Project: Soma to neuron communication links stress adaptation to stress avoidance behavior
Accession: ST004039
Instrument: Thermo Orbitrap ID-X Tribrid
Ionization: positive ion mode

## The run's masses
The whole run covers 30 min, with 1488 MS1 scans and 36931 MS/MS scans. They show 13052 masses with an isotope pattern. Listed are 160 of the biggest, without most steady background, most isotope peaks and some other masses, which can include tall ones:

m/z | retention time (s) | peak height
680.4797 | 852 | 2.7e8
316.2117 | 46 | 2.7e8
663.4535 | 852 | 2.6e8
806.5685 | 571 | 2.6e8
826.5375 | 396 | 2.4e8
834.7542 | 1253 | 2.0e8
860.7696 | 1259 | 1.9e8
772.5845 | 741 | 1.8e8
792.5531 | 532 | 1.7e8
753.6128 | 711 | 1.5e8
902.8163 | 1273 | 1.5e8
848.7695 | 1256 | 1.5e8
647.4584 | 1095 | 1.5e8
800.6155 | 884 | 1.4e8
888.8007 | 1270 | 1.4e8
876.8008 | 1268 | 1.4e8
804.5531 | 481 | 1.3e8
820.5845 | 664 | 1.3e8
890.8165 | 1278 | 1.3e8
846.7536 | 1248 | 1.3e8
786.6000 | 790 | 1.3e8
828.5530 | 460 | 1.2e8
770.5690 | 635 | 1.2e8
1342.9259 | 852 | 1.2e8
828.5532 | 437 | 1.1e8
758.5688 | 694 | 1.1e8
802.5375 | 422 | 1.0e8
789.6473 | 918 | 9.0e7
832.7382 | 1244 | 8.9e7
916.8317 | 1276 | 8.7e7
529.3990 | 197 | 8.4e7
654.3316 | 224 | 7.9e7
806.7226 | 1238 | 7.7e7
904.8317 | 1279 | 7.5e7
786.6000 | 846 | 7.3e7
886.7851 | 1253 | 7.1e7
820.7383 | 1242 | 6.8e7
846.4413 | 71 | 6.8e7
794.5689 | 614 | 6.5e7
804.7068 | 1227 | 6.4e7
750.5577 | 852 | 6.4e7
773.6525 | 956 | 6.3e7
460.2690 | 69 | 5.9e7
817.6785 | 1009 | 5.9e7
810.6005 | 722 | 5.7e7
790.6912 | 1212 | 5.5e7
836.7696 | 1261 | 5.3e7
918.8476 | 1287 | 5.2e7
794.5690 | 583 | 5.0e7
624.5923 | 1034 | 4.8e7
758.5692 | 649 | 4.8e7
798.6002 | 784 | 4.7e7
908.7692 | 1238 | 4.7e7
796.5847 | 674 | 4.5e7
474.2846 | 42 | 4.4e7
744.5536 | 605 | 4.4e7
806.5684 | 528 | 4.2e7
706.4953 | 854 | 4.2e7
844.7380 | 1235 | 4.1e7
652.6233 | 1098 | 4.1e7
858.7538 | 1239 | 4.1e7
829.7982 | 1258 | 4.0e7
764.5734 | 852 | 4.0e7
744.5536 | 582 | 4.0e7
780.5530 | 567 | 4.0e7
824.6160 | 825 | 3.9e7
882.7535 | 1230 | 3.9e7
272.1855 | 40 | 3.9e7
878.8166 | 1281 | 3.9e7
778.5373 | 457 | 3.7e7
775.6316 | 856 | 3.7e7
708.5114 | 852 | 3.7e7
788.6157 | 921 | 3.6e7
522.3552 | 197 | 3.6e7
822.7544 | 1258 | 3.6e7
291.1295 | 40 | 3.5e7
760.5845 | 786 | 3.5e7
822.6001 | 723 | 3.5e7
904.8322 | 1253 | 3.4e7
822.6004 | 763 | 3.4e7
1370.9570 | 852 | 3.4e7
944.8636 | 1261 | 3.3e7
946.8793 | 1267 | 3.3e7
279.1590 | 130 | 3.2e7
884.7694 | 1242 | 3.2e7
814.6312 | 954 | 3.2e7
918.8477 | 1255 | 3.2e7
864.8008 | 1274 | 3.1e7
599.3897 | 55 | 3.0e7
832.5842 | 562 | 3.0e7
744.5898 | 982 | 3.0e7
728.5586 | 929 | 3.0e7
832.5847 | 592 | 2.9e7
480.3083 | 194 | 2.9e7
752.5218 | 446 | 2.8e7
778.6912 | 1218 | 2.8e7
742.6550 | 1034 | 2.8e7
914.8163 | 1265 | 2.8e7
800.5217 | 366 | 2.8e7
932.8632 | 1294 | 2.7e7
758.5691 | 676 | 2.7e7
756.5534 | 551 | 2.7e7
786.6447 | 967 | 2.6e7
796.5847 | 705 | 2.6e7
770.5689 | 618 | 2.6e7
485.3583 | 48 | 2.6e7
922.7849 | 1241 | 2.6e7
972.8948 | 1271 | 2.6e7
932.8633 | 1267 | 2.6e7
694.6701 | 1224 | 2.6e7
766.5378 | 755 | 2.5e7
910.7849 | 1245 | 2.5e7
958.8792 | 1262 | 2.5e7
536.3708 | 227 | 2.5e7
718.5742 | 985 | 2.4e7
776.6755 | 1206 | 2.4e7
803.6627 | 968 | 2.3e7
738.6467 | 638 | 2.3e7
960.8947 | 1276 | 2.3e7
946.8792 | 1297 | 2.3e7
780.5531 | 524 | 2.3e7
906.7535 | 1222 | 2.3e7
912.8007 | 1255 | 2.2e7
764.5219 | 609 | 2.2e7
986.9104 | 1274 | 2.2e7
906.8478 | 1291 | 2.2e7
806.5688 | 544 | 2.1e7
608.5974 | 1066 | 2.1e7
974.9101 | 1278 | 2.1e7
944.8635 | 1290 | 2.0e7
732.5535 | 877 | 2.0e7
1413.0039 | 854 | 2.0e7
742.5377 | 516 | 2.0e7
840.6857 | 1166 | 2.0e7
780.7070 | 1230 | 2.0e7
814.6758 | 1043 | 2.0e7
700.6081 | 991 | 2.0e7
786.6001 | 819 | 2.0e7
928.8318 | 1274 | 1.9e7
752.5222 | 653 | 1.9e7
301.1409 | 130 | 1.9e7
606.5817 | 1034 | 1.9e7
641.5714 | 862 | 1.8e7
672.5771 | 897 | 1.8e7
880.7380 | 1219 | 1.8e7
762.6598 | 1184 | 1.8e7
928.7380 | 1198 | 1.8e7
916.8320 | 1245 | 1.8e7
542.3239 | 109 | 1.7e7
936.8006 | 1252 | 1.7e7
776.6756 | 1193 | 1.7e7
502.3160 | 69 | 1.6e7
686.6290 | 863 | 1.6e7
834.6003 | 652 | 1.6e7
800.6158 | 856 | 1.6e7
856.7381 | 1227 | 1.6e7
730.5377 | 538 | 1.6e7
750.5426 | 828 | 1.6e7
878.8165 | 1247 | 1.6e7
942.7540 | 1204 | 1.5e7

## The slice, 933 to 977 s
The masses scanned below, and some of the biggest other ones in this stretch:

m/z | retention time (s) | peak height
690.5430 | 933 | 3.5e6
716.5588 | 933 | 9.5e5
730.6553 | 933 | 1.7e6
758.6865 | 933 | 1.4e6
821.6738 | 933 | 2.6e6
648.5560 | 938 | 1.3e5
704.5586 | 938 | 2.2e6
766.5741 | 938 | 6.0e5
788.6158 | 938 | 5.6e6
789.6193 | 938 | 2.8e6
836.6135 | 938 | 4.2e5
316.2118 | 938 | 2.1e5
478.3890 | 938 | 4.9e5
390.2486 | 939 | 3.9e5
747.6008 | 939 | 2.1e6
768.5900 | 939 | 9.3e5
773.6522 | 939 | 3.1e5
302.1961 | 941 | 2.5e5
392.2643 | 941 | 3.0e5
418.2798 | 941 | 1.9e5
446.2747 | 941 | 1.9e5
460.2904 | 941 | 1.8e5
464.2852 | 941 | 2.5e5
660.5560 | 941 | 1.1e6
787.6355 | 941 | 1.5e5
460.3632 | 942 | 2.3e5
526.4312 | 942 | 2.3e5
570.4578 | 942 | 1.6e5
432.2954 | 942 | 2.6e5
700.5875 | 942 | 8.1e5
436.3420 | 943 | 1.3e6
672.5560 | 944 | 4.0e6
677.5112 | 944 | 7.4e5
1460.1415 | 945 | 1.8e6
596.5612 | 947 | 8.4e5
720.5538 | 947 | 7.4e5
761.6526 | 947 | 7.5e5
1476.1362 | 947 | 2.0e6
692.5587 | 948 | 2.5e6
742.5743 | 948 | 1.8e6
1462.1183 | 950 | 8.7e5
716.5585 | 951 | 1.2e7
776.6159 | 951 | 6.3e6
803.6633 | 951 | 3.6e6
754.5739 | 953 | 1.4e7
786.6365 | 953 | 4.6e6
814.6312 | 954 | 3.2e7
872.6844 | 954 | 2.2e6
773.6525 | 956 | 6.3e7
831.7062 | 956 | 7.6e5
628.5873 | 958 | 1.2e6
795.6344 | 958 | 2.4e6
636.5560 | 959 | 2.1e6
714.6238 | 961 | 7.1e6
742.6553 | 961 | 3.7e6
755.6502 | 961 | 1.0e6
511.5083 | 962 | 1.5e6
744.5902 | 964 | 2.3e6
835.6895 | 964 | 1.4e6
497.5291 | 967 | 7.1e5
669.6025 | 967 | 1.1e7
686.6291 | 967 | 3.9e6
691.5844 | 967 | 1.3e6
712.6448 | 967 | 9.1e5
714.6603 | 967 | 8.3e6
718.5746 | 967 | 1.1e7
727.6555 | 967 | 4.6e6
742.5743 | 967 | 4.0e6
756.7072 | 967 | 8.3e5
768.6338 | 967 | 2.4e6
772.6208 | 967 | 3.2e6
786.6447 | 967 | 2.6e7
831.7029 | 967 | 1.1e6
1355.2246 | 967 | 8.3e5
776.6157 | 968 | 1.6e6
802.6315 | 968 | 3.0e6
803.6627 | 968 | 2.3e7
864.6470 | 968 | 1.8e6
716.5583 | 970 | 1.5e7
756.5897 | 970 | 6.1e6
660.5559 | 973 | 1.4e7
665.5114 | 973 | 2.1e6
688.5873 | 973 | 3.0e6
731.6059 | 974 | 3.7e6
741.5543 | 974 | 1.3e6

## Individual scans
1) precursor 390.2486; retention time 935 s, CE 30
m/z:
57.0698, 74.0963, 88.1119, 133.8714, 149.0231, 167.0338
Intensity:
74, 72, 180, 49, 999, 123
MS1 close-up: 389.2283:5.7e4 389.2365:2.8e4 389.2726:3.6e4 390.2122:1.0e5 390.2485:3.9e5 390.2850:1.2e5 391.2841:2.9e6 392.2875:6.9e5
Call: Ion formula probably C19H36NO7+. This ion alone may not settle the call.
Peak formulas, by exact mass: m/z 167.0338 C8H7O4+; m/z 149.0231 C8H5O3+; m/z 88.1119 C5H14N+; m/z 74.0963 C4H12N+; m/z 57.0698 C4H9+

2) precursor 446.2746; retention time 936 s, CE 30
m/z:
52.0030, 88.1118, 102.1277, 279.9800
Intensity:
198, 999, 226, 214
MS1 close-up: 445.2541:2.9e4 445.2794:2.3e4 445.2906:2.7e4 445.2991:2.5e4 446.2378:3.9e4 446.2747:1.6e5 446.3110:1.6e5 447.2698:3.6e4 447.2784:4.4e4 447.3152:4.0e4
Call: Ion formula probably C22H40NO8+. A better scan would help confirm this. The spectrum may be mixed.
Peak formulas, by exact mass: m/z 102.1277 C6H16N+; m/z 88.1118 C5H14N+

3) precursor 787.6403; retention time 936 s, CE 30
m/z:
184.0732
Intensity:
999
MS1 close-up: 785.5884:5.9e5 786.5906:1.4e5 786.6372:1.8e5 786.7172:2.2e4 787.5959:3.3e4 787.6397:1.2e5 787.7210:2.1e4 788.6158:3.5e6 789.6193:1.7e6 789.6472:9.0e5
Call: Ion formula probably C45H89NO7P+.

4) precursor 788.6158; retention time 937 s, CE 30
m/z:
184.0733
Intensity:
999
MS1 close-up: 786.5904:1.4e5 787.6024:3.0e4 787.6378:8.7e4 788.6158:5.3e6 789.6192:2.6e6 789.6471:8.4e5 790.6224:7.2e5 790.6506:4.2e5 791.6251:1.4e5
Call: Likely formula C44H86NO8P ([M+H]+, ion C44H87NO8P+). Likely class: Glycerophospholipids.
Peak formulas, by exact mass: m/z 184.0733 C5H15NO4P+

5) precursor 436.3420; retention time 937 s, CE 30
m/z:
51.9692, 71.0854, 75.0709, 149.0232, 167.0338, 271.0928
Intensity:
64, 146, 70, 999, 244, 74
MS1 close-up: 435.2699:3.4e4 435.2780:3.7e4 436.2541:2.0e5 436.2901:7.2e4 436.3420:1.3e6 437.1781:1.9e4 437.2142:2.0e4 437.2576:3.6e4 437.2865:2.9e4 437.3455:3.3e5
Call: Likely formula C26H42O4 ([M+NH4]+, ion C26H46NO4+). Likely class: Benzene and substituted derivatives.
Possible structures for C26H42O4 [M+NH4]+ (probability): 0.11 Dinonyl phthalate, CCCCCCCCCOC(=O)c1ccccc1C(=O)OCCCCCCCCC; 0.05 Octyl decyl phthalate, CCCCCCCCCCOC(=O)c1ccccc1C(=O)OCCCCCCCC; 0.04 1-O-heptyl 2-O-undecyl benzene-1,2-dicarboxylate, CCCCCCCCCCCOC(=O)c1ccccc1C(=O)OCCCCCCC; 0.03 bis(2-ethylheptyl) benzene-1,2-dicarboxylate, CCCCCC(CC)COC(=O)c1ccccc1C(=O)OCC(CC)CCCCC; 0.77 none of these
Peak formulas, by exact mass: m/z 167.0338 C8H7O4+; m/z 149.0232 C8H5O3+; m/z 71.0854 C5H11+

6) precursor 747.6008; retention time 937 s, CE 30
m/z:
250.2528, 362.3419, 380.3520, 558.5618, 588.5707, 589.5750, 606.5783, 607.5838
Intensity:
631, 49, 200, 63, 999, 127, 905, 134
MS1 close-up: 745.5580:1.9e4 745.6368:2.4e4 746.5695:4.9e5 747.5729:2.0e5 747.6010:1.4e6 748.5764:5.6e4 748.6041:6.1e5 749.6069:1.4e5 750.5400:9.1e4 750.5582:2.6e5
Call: Likely formula C41H83N2O7P ([M+H]+, ion C41H84N2O7P+). Likely class: Organic phosphoric acids and derivatives.
Peak formulas, by exact mass: m/z 588.5707 C39H74NO2+; m/z 380.3520 C24H46NO2+; m/z 362.3419 C24H44NO+; m/z 250.2528 C17H32N+

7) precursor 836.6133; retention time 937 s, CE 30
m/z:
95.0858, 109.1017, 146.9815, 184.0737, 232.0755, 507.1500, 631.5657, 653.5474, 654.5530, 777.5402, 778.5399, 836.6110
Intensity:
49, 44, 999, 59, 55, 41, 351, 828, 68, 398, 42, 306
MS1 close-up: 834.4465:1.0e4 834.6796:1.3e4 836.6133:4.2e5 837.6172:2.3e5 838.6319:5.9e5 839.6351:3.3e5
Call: Lipid PC 38:2 (C46H88NO8P, [M+Na]+); chains and positions are not fixed. This ion alone may not settle the call.
Peak formulas, by exact mass: m/z 836.6110 precursor; m/z 777.5402 C43H79NaO8P+ (C3H9N lost); m/z 631.5657 C41H75O4+; m/z 232.0755 C16H10NO+; m/z 146.9815 C2H5NaO4P+; m/z 109.1017 C8H13+; m/z 95.0858 C7H11+

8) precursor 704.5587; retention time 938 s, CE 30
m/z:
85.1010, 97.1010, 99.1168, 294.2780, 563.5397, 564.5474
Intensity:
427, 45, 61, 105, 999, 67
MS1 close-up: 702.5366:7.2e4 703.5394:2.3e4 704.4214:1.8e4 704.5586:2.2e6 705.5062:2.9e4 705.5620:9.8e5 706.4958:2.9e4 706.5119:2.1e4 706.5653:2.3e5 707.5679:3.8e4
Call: Likely formula C39H78NO7P ([M+H]+, ion C39H79NO7P+). Likely class: Glycerophospholipids.
Peak formulas, by exact mass: m/z 563.5397 C37H71O3+; m/z 294.2780 C19H36NO+; m/z 99.1168 C7H15+; m/z 97.1010 C7H13+; m/z 85.1010 C6H13+

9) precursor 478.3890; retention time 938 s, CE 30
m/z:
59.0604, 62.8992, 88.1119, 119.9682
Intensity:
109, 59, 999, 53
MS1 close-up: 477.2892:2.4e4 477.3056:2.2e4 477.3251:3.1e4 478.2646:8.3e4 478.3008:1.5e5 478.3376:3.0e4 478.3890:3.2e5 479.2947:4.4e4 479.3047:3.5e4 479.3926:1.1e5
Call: Ion formula probably C29H52NO4+. Likely class: Steroids and steroid derivatives.
Peak formulas, by exact mass: m/z 88.1119 C5H14N+

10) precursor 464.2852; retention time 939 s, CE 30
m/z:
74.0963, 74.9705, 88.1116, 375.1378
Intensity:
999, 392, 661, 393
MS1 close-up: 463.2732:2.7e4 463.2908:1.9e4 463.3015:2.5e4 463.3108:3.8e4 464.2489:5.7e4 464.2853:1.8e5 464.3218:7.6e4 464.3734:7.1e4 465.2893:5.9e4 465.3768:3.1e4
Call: Ion formula probably C22H42NO9+. This ion alone may not settle the call. The spectrum may be mixed.
Peak formulas, by exact mass: m/z 88.1116 C5H14N+; m/z 74.0963 C4H12N+

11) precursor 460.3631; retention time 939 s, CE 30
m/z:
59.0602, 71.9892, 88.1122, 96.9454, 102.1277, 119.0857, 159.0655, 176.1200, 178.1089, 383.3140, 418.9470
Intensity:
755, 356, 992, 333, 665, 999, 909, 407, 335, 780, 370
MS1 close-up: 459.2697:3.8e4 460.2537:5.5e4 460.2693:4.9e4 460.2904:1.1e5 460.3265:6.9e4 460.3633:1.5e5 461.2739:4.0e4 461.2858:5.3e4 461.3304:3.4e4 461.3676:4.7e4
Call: Ion formula C25H50NO6+; adduct and structure open.
Peak formulas, by exact mass: m/z 383.3140 C23H43O4+ (C2H7NO2 lost); m/z 176.1200 C12H16O+•; m/z 159.0655 C7H11O4+; m/z 119.0857 C9H11+

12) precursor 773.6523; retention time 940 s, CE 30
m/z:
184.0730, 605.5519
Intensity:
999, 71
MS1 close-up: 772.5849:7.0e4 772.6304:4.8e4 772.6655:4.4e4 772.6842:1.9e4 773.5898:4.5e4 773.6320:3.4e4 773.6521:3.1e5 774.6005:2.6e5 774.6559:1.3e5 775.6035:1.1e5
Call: Fragments are those of a sphingomyelin. Mass fits SM 39:1;O2, C44H89N2O6P, as [M+H]+.
Peak formulas, by exact mass: m/z 184.0730 C5H15NO4P+

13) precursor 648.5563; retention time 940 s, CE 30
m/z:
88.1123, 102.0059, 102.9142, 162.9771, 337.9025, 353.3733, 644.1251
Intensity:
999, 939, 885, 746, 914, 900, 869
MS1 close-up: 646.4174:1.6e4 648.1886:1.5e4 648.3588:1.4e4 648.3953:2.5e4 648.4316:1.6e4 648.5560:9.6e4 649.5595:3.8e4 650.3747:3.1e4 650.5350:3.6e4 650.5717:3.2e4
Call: Ion formula probably C40H74NO5+. A better scan would help confirm this. Some main peaks are unassigned, so the spectrum may be mixed.

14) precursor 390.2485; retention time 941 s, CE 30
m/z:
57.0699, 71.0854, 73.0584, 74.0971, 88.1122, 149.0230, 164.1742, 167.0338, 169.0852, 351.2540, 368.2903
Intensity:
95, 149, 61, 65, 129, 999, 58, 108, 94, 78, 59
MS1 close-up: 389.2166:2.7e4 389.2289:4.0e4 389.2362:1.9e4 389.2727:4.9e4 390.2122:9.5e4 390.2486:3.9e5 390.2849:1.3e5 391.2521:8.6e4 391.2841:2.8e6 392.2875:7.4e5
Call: Ion formula probably C19H36NO7+. This ion alone may not settle the call.
Peak formulas, by exact mass: m/z 169.0852 C9H13O3+; m/z 167.0338 C8H7O4+; m/z 149.0230 C8H5O3+; m/z 88.1122 C5H14N+; m/z 74.0971 C4H12N+; m/z 71.0854 C5H11+; m/z 57.0699 C4H9+

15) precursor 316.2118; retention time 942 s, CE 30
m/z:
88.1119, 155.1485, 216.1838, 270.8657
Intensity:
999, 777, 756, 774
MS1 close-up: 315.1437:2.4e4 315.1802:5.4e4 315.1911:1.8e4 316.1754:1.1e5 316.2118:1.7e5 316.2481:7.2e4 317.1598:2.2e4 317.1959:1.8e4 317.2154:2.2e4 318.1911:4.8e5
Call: Ion formula probably C16H30NO5+. A better scan would help confirm this. Some main peaks are unassigned, so the spectrum may be mixed. The spectrum may be mixed.

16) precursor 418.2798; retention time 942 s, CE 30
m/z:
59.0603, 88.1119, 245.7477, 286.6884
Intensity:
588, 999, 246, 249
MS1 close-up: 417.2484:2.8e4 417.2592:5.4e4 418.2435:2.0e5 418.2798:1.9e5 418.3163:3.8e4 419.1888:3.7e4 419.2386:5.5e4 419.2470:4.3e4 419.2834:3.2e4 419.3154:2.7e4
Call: Ion formula probably C21H40NO7+. A better scan would help confirm this. Some main peaks are unassigned, so the spectrum may be mixed. The spectrum may be mixed.

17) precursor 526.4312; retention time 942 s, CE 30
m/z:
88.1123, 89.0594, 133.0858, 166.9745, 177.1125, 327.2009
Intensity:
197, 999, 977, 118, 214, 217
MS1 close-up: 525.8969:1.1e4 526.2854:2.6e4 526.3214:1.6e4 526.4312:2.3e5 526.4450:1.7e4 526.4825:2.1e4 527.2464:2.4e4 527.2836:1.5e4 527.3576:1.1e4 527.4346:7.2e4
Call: Likely formula C27H56O8 ([M+NH4]+, ion C27H60NO8+).
Possible structures for C27H56O8 [M+NH4]+ (probability): 0.19 CCCCCCCCCCCCCOCCOCCOCCOCCOCCOCCOCCO; 0.10 CCCCCCCCCCCC(C)OCCOCCOCCOCCOCCOCCOCCO (in silico); 0.71 none of these
Peak formulas, by exact mass: m/z 327.2009 C14H31O8+

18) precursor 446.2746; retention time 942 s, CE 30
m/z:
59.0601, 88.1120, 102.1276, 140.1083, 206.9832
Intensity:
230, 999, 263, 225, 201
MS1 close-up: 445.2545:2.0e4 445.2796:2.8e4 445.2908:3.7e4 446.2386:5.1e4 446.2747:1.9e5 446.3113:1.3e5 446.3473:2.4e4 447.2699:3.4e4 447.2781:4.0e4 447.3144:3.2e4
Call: Ion formula probably C22H40NO8+. A better scan would help confirm this. The spectrum may be mixed.
Peak formulas, by exact mass: m/z 102.1276 C6H16N+; m/z 88.1120 C5H14N+

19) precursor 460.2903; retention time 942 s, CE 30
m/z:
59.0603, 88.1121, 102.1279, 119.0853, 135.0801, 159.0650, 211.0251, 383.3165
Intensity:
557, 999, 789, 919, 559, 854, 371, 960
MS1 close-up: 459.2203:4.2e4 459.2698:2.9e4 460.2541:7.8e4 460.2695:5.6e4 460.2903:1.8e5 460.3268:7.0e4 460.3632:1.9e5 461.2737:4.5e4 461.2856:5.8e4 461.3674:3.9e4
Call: Ion formula probably C23H42NO8+. This spectrum alone may not be enough to confirm it. The spectrum may be mixed.
Peak formulas, by exact mass: m/z 159.0650 C7H11O4+; m/z 135.0801 C9H11O+; m/z 119.0853 C9H11+

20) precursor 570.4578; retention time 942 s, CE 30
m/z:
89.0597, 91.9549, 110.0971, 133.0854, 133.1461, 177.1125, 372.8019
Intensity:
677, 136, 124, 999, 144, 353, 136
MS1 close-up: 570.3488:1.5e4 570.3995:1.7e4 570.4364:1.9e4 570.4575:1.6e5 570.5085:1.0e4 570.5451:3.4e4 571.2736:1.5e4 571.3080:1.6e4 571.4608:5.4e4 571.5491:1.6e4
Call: Likely formula C29H60O9 ([M+NH4]+, ion C29H64NO9+). Likely class: Organooxygen compounds.
Possible structures for C29H60O9 [M+NH4]+ (probability): 0.26 CCCCCCCCCCCC(C)OCCOCCOCCOCCOCCOCCOCCOCCO; 0.14 CCCCCCCCCCCCCOCCOCCOCCOCCOCCOCCOCCOCCO; 0.04 CCCCCCCCCCC(CC)OCCOCCOCCOCCOCCOCCOCCOCCO (in silico); 0.03 CCCCCCC(CCCCCC)OCCOCCOCCOCCOCCOCCOCCOCCO (in silico); 0.53 none of these
Peak formulas, by exact mass: m/z 177.1125 C8H17O4+; m/z 133.0854 C6H13O3+; m/z 89.0597 C4H9O2+

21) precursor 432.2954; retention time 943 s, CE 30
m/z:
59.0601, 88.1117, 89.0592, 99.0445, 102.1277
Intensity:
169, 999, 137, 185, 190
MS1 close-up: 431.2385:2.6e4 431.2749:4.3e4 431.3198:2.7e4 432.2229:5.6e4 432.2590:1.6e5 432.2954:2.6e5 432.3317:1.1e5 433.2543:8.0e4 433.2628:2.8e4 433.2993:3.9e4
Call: Ion formula probably C22H42NO7+. A better scan would help confirm this. The spectrum may be mixed.
Peak formulas, by exact mass: m/z 102.1277 C6H16N+; m/z 99.0445 C5H7O2+; m/z 89.0592 C4H9O2+; m/z 88.1117 C5H14N+

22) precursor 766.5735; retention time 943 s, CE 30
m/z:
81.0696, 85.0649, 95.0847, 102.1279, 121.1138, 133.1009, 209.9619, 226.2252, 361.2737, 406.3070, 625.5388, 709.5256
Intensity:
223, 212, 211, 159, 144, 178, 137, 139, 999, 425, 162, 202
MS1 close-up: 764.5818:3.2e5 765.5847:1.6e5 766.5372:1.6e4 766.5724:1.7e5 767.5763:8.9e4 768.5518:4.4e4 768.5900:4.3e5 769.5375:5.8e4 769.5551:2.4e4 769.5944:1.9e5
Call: Ion formula probably C44H81NO7P+. Likely class: Glycerophospholipids.
Peak formulas, by exact mass: m/z 406.3070 C21H45NO4P+; m/z 361.2737 C23H37O3+; m/z 133.1009 C10H13+; m/z 102.1279 C6H16N+; m/z 95.0847 C7H11+; m/z 85.0649 C5H9O+; m/z 81.0696 C6H9+

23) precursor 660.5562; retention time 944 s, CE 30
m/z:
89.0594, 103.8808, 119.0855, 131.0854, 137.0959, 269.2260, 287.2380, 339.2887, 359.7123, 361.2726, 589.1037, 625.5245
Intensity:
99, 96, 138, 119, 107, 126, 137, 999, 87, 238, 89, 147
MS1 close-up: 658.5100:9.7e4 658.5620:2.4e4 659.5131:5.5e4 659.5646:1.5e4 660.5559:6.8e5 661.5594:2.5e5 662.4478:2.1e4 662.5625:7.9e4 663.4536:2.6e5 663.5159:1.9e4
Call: Likely formula C41H70O5 ([M+NH4]+, ion C41H74NO5+). Likely class: Glycerolipids.
Peak formulas, by exact mass: m/z 361.2726 C23H37O3+; m/z 339.2887 C21H39O3+; m/z 269.2260 C20H29+; m/z 137.0959 C9H13O+; m/z 131.0854 C10H11+; m/z 119.0855 C9H11+

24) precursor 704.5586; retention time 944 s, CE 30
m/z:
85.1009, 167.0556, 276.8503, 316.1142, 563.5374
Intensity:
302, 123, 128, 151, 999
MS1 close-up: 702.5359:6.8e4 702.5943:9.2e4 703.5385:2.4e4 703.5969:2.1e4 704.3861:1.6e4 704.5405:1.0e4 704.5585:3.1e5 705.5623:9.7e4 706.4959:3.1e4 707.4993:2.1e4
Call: Ion formula C39H79NO7P+; adduct and structure open. Likely class: Glycerophospholipids.
Peak formulas, by exact mass: m/z 563.5374 C37H71O3+; m/z 85.1009 C6H13+

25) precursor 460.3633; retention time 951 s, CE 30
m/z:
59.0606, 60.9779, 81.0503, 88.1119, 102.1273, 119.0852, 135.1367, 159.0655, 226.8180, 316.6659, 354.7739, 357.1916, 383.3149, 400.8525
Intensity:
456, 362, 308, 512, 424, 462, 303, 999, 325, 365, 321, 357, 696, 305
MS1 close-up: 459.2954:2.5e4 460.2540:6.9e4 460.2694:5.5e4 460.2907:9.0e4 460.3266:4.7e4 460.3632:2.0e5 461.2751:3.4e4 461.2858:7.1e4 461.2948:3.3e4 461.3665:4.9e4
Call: Ion formula probably C25H50NO6+. Some main peaks are unassigned, so the spectrum may be mixed. The spectrum may be mixed.

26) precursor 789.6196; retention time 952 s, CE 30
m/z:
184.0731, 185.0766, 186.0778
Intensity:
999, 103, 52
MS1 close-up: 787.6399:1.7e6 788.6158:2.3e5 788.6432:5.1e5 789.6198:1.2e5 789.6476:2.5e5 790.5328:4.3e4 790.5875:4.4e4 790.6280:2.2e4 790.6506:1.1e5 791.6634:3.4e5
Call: Probably PC 36:1, C44H86NO8P, as [M+H]+. What was isolated is the M+1 isotope of that ion. The spectrum may be mixed.

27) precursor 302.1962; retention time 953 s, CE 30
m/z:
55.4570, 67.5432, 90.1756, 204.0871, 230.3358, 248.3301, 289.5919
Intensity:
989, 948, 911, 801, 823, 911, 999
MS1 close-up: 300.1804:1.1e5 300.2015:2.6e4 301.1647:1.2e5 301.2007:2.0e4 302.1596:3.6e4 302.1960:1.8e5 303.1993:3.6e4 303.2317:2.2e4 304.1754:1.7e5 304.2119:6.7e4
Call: Ion formula C15H28NO5+; adduct and structure open. A better scan would help confirm this. Some main peaks are unassigned, so the spectrum may be mixed.

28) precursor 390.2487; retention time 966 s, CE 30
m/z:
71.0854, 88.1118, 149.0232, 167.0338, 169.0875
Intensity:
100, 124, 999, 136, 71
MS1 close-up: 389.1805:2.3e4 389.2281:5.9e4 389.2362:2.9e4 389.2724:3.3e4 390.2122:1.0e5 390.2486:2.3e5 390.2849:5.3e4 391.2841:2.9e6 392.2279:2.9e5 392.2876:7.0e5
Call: Low-mass fragments fit 88.1118 C5H14N+, 71.0854 C5H11+.

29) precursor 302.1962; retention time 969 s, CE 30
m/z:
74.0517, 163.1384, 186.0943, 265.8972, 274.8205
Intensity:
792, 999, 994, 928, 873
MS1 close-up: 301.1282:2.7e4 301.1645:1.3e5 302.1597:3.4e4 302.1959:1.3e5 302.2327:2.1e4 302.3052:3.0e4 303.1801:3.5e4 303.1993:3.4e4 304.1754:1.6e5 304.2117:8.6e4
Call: Ion formula probably C15H28NO5+. A better scan would help confirm this. Some main peaks are unassigned, so the spectrum may be mixed.

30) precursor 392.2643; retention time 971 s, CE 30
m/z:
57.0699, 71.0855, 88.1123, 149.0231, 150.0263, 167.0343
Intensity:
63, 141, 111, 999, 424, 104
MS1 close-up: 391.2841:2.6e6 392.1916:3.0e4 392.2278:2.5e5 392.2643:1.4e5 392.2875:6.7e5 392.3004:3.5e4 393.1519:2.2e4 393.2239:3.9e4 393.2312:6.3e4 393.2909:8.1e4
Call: Ion formula probably C19H38NO7+. This ion alone may not settle the call. The spectrum may be mixed.
Peak formulas, by exact mass: m/z 167.0343 C8H7O4+; m/z 149.0231 C8H5O3+; m/z 88.1123 C5H14N+; m/z 71.0855 C5H11+; m/z 57.0699 C4H9+

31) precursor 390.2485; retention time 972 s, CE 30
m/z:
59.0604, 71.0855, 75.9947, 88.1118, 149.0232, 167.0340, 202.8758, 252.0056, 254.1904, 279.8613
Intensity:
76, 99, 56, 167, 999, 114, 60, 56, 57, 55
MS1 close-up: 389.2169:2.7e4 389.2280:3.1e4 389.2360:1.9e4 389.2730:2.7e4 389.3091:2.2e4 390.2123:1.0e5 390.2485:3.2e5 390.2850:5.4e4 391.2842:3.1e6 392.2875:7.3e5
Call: Low-mass fragments fit 88.1118 C5H14N+, 71.0855 C5H11+, 59.0604 C2H7N2+.

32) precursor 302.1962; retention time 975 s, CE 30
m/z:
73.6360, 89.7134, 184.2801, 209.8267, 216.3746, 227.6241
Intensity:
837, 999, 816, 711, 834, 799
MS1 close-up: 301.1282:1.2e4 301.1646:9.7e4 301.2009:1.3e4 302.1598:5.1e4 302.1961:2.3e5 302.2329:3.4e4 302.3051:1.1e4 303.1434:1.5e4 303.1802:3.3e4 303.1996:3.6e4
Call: Ion formula probably C15H28NO5+. A better scan would help confirm this. Some main peaks are unassigned, so the spectrum may be mixed.

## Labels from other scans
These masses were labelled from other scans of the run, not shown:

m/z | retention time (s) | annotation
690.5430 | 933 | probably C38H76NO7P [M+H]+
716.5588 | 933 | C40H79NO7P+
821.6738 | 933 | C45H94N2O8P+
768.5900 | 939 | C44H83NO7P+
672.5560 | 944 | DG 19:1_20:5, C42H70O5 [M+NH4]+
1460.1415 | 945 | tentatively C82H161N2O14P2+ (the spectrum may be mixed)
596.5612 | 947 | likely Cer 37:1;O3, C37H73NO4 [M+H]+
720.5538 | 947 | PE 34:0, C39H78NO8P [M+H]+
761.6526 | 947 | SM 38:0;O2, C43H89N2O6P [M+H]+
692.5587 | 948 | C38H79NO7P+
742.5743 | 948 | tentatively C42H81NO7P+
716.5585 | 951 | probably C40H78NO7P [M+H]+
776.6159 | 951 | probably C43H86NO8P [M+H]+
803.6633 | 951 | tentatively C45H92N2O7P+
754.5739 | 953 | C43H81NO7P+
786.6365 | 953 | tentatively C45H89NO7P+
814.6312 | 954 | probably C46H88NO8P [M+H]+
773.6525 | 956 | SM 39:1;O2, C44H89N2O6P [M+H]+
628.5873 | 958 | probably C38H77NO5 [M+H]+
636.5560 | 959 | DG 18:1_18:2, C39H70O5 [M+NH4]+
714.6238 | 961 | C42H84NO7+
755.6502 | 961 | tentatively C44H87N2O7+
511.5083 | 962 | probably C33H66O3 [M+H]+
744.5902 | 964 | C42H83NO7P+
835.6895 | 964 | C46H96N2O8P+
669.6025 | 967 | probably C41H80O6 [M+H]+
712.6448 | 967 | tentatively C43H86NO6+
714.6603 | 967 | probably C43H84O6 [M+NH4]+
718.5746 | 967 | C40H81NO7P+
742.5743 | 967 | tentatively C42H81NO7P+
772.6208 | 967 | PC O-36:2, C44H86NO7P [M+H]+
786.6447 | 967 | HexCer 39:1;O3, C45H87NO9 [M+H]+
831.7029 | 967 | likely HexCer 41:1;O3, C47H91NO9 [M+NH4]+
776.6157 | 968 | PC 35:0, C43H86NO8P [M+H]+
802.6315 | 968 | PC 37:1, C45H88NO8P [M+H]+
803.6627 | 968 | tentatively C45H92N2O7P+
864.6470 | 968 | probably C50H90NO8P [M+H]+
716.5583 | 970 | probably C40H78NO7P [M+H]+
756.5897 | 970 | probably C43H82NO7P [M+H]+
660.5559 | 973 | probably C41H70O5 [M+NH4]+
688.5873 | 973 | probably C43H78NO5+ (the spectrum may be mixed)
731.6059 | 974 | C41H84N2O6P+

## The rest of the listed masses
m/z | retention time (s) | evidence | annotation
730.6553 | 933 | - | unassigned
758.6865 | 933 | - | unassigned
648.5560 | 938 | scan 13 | tentatively C40H74NO5+ (the spectrum may be mixed)
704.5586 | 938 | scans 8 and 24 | probably C39H78NO7P [M+H]+
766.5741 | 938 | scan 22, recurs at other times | tentatively C44H81NO7P+ (perhaps background, or a peak's tail)
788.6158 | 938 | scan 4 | probably C44H86NO8P [M+H]+
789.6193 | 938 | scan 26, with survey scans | probably an isotope peak of 788.6158
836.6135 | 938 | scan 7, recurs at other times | likely PC 38:2, C46H88NO8P [M+Na]+ (perhaps background, or a peak's tail)
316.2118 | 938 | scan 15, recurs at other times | tentatively C16H30NO5+ (the spectrum may be mixed) (perhaps background, or a peak's tail)
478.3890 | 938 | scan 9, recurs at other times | tentatively C29H52NO4+ (perhaps background, or a peak's tail)
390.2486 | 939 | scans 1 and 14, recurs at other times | tentatively C19H36NO7+ (perhaps background, or a peak's tail)
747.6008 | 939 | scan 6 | probably C41H83N2O7P [M+H]+
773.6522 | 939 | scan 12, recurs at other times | SM 39:1;O2, C44H89N2O6P [M+H]+ (perhaps background, or a peak's tail)
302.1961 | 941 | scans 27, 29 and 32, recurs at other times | probably C15H28NO5+ (the spectrum may be mixed) (perhaps background, or a peak's tail)
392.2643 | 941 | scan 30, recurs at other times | tentatively C19H38NO7+ (the spectrum may be mixed) (perhaps background, or a peak's tail)
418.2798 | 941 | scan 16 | tentatively C21H40NO7+ (the spectrum may be mixed)
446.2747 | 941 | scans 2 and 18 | tentatively C22H40NO8+ (the spectrum may be mixed)
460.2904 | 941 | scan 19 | tentatively C23H42NO8+ (the spectrum may be mixed)
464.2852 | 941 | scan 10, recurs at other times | tentatively C22H42NO9+ (the spectrum may be mixed) (perhaps background, or a peak's tail)
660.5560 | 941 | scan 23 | probably C41H70O5 [M+NH4]+
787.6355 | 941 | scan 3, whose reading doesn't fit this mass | unassigned
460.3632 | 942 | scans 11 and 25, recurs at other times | C25H50NO6+ (perhaps background, or a peak's tail)
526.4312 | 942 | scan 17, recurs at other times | probably C27H56O8 [M+NH4]+ (perhaps background, or a peak's tail)
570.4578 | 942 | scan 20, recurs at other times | probably C29H60O9 [M+NH4]+ (perhaps background, or a peak's tail)
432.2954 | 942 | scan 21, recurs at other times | tentatively C22H42NO7+ (the spectrum may be mixed) (perhaps background, or a peak's tail)
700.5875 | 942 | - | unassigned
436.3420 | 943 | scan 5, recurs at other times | probably C26H42O4 [M+NH4]+ (perhaps background, or a peak's tail)
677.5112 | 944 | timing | probably [M+Na]+ of the molecule that gives 672.5560 (DG 19:1_20:5)
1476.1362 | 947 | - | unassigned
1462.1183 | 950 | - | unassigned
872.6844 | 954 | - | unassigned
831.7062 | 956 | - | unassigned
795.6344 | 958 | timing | probably [M+Na]+ of the molecule that gives 773.6525 (SM 39:1;O2)
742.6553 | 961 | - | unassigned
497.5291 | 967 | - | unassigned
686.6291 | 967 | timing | probably [M+NH4]+ of the molecule that gives 669.6025 (C41H80O6)
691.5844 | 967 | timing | probably [M+Na]+ of the molecule that gives 669.6025 (C41H80O6)
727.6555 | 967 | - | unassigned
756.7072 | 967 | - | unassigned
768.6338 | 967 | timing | probably [M+H-H2O]+ of the molecule that gives 786.6447 (HexCer 39:1;O3)
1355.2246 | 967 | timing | probably [2M+NH4]+ of the molecule that gives 669.6025 (C41H80O6)
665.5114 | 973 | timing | probably [M+Na]+ of the molecule that gives 660.5559 (C41H70O5)
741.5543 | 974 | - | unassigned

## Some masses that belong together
- At 944 s, 2 masses probably come from one molecule, DG 19:1_20:5 (C42H70O5): 672.5560 [M+NH4]+ and 677.5112 [M+Na]+.
- At 956 s, 2 masses probably come from one molecule, SM 39:1;O2 (C44H89N2O6P): 773.6525 [M+H]+ and 795.6344 [M+Na]+.
- At 967 s, 2 masses probably come from one molecule, HexCer 39:1;O3 (C45H87NO9): 786.6447 [M+H]+ and 768.6338 [M+H-H2O]+.
- At 967 s, 4 masses probably come from one molecule, C41H80O6: 669.6025 [M+H]+, 691.5844 [M+Na]+, 686.6291 [M+NH4]+ and 1355.2246 [2M+NH4]+.
- At 973 s, 2 masses probably come from one molecule, C41H70O5: 660.5559 [M+NH4]+ and 665.5114 [M+Na]+.